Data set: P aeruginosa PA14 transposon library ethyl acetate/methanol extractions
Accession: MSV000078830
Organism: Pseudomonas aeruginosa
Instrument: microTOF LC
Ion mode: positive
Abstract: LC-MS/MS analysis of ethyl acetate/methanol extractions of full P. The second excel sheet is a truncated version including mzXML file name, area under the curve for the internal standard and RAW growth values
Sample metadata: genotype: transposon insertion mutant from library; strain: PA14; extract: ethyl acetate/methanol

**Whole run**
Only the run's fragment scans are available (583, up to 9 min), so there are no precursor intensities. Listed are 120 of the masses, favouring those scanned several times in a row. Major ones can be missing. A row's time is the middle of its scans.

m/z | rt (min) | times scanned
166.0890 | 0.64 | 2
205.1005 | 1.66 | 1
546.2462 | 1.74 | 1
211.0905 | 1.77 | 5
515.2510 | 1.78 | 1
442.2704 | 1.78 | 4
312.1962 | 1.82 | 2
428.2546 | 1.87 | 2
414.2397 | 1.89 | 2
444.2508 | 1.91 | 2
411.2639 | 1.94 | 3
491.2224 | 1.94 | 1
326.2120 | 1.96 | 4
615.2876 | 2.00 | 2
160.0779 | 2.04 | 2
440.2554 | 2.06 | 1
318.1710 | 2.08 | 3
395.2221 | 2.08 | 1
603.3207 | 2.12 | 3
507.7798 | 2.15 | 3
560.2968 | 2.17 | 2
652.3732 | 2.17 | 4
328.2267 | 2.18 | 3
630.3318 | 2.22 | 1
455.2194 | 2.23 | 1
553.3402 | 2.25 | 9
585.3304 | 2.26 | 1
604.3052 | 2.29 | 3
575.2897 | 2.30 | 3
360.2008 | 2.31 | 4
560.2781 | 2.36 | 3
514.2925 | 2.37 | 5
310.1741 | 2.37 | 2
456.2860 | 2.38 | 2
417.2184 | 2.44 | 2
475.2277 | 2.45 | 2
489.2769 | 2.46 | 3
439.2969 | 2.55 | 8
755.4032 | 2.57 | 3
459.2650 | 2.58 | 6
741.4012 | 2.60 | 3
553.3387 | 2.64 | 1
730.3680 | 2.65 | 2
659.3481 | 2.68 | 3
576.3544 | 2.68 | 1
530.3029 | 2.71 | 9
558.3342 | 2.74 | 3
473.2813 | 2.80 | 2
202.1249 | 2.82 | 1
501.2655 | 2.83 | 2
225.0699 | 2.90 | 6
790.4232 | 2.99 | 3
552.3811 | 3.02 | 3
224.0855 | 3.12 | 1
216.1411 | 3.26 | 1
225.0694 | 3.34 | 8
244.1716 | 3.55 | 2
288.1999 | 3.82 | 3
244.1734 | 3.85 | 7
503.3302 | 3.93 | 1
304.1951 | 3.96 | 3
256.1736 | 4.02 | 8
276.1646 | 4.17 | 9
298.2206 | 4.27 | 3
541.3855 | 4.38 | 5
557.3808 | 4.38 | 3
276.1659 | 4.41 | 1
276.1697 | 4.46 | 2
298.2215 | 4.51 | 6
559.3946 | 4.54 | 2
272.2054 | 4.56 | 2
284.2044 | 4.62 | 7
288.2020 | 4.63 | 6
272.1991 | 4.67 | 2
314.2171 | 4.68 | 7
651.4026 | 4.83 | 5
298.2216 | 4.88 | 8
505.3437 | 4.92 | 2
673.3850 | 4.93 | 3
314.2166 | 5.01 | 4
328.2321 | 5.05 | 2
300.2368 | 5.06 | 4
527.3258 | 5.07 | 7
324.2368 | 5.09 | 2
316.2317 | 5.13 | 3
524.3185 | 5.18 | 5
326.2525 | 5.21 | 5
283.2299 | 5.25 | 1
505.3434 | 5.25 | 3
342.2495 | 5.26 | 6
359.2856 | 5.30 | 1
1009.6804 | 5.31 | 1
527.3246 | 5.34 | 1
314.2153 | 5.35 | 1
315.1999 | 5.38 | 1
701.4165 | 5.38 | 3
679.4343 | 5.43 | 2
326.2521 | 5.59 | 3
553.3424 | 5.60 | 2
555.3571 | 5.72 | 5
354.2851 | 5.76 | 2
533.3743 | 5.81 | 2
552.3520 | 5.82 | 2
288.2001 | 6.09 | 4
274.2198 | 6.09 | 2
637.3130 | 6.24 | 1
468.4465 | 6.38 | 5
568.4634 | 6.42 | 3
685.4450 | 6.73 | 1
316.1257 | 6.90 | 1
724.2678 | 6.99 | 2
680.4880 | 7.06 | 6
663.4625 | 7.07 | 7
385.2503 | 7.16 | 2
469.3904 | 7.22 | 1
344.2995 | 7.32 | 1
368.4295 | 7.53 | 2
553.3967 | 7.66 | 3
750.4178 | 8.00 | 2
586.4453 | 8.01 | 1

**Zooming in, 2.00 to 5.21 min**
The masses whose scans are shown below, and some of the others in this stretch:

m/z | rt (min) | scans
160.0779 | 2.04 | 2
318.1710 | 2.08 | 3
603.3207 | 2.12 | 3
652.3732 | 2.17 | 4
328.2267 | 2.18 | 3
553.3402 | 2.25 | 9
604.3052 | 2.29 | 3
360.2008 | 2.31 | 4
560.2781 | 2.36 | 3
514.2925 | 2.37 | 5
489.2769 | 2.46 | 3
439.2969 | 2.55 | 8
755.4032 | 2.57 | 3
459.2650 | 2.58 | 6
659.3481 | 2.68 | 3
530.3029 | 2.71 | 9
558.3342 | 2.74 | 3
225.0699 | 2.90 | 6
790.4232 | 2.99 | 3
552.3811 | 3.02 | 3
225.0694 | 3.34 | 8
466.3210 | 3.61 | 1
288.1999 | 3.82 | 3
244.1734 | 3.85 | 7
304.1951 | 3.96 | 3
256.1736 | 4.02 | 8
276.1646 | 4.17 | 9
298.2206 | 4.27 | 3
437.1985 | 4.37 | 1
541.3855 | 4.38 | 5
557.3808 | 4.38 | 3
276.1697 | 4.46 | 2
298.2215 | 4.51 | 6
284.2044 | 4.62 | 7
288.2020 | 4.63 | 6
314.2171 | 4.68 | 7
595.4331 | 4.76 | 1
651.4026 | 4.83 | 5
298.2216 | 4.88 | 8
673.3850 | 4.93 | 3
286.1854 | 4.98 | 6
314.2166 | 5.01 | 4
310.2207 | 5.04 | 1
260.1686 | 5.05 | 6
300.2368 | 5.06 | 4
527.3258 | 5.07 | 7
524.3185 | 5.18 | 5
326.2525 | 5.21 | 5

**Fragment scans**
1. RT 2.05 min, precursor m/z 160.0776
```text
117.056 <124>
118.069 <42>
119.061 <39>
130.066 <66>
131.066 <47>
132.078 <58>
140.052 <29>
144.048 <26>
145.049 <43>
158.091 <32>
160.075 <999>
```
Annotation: Tentative composition C10H10NO+. This scan alone may not settle the call.

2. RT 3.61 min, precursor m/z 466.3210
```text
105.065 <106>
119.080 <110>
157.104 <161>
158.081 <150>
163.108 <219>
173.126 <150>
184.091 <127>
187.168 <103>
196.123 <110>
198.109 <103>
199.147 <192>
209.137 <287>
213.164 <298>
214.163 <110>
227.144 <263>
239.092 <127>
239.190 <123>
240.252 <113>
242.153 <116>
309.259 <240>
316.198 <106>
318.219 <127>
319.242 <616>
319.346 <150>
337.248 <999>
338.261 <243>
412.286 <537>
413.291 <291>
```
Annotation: Fragments: 412.286 C26H38NO3+, 319.242 C24H31+, 213.164 C16H21+. Likely glycocholic acid, CC(CCC(=O)NCC(=O)O)C1CCC2C3C(O)CC4CC(O)CCC4(C)C3CC(O)C12C or a close isomer (C26H43NO6, [M+H]+). (p = 0.74)

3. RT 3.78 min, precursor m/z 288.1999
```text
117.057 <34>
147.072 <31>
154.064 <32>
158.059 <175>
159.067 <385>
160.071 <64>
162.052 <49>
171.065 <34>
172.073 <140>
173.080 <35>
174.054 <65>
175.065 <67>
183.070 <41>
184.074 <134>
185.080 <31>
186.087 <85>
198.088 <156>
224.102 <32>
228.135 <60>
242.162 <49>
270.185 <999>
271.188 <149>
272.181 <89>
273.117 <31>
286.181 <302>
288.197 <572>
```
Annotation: Tentative composition C18H26NO2+. This scan alone may not settle the call. (p = 0.81)

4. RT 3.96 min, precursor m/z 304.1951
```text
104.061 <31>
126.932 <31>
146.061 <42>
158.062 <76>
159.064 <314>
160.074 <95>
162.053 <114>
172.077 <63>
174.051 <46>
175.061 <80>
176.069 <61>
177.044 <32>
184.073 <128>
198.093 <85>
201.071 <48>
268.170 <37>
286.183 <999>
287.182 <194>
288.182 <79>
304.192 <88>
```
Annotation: Tentative composition C18H26NO3+. (p = 0.61)

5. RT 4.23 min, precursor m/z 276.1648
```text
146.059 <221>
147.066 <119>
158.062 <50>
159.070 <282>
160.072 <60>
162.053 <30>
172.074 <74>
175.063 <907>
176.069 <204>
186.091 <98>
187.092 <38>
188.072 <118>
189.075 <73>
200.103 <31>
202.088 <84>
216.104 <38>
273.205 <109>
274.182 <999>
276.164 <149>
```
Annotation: Reads as calcium adduct ion (CaC15H26NO+). This scan alone may not settle the call. (p = 0.69)

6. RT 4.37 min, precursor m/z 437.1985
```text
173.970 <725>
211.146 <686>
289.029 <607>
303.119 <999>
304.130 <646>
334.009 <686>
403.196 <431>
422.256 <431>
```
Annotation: Tentative composition C24H30NaO6+. This ion alone may not settle the call.

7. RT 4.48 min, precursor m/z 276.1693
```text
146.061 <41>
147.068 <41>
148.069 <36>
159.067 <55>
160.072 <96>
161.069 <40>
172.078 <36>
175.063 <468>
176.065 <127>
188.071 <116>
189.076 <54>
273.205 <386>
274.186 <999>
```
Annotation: Tentative composition C15H22N3O2+. This spectrum alone may not be enough to confirm it. Much of the strong signal is not assigned to this ion.

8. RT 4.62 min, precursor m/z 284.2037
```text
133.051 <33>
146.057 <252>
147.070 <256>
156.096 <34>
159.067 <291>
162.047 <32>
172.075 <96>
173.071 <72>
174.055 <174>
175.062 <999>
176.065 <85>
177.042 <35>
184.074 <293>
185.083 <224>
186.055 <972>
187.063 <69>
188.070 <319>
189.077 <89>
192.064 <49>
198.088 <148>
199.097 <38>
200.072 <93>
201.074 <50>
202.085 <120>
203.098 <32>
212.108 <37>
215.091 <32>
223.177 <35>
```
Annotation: Tentative composition C19H26NO+. This scan alone may not settle the call. Much of the strong signal is not assigned to this ion.

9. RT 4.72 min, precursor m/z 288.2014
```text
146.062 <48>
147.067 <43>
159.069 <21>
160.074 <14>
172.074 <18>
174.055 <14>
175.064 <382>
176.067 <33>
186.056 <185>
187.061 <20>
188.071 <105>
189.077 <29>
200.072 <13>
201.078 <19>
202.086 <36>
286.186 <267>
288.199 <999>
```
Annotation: Reads as magnesium adduct ion (MgC14H29N2ONa+). (p = 0.58)

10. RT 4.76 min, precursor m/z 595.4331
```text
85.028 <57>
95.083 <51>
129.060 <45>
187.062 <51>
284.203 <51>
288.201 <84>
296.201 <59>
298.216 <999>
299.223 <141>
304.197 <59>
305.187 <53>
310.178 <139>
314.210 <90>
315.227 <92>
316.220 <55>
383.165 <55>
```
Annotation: Tentative composition C40H55N2O2+. This ion alone may not settle the call. (p = 0.52)

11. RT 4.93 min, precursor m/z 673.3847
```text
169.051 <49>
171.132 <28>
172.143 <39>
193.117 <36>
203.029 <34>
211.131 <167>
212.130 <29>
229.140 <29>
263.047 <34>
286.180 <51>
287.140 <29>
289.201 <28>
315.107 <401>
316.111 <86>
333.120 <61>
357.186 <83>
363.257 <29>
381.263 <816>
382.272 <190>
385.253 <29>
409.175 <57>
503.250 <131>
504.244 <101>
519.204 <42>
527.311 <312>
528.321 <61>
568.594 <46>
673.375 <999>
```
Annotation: [M+Na]+ of C32H58O13; a weak lead is Rha-Rha-C10-C10, CCCCCCCC(CC(=O)O)OC(=O)CC(CCCCCCC)OC1OC(C)C(O)C(O)C1OC1OC(C)C(O)C(O)C1O or something close to it. (p = 0.64) Class: Fatty Acyls.

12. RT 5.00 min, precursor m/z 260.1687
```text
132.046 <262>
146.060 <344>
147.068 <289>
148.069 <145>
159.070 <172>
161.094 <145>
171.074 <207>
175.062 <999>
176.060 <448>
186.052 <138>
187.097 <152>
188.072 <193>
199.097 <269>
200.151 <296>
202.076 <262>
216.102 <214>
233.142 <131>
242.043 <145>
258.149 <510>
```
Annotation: Reads as calcium adduct ion (CaC15H26N+). This scan alone may not settle the call. (p = 0.68)

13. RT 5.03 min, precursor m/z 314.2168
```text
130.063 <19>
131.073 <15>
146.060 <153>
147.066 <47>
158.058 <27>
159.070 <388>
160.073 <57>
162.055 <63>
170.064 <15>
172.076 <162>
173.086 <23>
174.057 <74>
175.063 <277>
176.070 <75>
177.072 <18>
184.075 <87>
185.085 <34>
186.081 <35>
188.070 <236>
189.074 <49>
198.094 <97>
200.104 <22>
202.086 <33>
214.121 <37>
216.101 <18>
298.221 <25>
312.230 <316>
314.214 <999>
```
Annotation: C20H28NO2+; most likely C20H27NO2 as [M+H]+. No structure assigned. (p = 0.71).
Possible structures for C20H27NO2 [M+H]+ (probability): 1-hydroxy-2-[(Z)-undec-4-enyl]quinolin-4-one, CCCCCCC=CCCCc1cc(=O)c2ccccc2n1O 0.07; 1-methoxy-3-methyl-2-[(E)-non-2-enyl]quinolin-4-one, CCCCCCC=CCc1c(C)c(=O)c2ccccc2n1OC 0.05; not listed 0.88

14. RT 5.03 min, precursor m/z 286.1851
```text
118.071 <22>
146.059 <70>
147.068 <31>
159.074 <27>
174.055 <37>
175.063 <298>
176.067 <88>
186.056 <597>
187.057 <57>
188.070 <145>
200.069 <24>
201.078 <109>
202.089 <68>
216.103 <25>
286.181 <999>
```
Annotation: Reads as calcium adduct ion (CaC15H29NNa+). (p = 0.79)

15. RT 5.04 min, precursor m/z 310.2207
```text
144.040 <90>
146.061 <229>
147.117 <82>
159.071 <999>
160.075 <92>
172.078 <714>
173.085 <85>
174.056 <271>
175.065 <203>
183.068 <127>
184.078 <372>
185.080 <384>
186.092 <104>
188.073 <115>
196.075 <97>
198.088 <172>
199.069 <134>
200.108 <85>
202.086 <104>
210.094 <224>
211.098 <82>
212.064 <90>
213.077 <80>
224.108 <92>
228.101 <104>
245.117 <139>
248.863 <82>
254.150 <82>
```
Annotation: Tentative composition C21H28NO+. This scan alone may not settle the call. Much of the strong signal is not assigned to this ion.

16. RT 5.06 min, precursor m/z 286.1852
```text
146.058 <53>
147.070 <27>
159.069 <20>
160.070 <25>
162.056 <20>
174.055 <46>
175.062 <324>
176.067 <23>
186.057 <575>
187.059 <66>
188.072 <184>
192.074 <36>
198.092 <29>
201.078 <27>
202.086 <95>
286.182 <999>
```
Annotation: Reads as calcium adduct ion (CaC15H29NNa+). (p = 0.79)

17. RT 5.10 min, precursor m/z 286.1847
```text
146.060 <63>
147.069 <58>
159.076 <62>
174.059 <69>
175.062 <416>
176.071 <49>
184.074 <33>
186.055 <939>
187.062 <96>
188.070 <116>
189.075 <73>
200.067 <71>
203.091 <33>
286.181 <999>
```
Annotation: Reads as calcium adduct ion (CaC15H29NNa+). (p = 0.79)

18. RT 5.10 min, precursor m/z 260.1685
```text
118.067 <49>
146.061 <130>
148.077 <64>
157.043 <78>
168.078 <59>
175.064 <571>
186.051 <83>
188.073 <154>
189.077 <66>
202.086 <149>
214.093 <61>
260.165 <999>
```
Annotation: Assigned product ions: 202.086 C12H12NO2+, 148.077 C9H10NO+, 146.061 C9H8NO+, 118.067 C8H8N+. C16H22NO2+; most likely C16H21NO2 as [M+H]+. No structure assigned. (p = 0.71).
Possible structures for C16H21NO2 [M+H]+ (probability): 2-heptyl-3-hydroxy-4(1H)-Quinolone, CCCCCCCc1nc2ccccc2c(O)c1O 0.23; not listed 0.77

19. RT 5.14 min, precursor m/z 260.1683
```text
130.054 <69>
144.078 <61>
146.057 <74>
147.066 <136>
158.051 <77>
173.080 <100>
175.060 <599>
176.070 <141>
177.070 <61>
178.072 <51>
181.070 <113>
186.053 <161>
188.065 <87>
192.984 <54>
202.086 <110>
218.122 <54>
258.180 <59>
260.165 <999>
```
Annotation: Reads as calcium adduct ion (CaC15H26N+). This scan alone may not settle the call. (p = 0.65)

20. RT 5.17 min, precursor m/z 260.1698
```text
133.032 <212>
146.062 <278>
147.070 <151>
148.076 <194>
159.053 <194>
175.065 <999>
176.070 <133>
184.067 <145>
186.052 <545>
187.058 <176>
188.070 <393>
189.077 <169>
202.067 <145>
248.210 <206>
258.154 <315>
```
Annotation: Reads as calcium adduct ion (CaC15H26N+). This scan alone may not settle the call. (p = 0.70)

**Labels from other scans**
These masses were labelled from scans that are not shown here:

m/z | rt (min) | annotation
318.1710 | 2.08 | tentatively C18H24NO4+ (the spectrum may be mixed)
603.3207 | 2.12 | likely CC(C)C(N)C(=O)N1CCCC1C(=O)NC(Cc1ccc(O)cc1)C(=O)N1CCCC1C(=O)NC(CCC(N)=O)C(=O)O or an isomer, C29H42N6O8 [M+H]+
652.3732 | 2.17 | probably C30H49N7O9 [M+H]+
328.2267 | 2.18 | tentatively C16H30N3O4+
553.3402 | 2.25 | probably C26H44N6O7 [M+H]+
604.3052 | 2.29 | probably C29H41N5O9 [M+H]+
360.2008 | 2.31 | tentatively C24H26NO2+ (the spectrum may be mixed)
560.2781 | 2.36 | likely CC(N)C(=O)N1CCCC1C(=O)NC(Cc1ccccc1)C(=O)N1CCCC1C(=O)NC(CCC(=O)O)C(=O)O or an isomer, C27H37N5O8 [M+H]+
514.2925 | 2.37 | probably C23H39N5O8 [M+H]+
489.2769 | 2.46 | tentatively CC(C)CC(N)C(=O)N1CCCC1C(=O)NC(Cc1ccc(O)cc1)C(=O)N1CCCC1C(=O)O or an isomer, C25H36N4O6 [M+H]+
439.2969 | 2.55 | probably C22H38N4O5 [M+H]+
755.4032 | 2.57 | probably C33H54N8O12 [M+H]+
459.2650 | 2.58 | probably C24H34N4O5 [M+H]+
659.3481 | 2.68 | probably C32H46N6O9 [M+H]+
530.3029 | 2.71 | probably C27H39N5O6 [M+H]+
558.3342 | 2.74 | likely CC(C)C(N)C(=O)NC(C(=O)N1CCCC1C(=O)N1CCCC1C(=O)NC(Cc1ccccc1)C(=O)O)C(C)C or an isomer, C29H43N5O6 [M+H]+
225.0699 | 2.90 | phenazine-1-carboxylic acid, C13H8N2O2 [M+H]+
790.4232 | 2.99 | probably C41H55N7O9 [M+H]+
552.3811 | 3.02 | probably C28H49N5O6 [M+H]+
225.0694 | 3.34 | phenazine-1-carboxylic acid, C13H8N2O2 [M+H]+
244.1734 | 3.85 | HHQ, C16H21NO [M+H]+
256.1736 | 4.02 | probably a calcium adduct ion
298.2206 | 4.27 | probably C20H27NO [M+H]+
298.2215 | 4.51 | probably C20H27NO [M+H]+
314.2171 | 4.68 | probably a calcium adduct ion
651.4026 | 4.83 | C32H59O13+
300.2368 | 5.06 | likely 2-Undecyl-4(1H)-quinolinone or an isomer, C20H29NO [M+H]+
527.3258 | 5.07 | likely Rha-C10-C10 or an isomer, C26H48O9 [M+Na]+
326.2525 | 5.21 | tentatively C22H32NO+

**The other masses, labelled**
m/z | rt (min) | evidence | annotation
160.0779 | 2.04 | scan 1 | tentatively C10H10NO+
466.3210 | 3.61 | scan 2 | likely glycocholic acid or an isomer, C26H43NO6 [M+H]+
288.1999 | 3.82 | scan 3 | tentatively C18H26NO2+
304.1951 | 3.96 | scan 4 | tentatively C18H26NO3+
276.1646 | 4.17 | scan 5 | probably a calcium adduct ion
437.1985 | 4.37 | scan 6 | tentatively C24H30NaO6+
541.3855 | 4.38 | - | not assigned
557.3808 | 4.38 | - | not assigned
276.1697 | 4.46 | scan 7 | tentatively C15H22N3O2+ (the spectrum may be mixed)
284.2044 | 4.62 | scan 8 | tentatively C19H26NO+ (the spectrum may be mixed)
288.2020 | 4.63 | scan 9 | probably a magnesium adduct ion
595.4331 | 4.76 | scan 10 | tentatively C40H55N2O2+
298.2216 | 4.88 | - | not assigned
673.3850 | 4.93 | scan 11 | tentatively Rha-Rha-C10-C10 or an isomer, C32H58O13 [M+Na]+
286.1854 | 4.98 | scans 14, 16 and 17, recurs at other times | probably a calcium adduct ion (perhaps background, or a peak's tail)
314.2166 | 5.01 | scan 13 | probably C20H27NO2 [M+H]+
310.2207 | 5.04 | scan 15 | tentatively C21H28NO+ (the spectrum may be mixed)
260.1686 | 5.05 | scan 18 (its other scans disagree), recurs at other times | probably C16H21NO2 [M+H]+ (perhaps background, or a peak's tail)
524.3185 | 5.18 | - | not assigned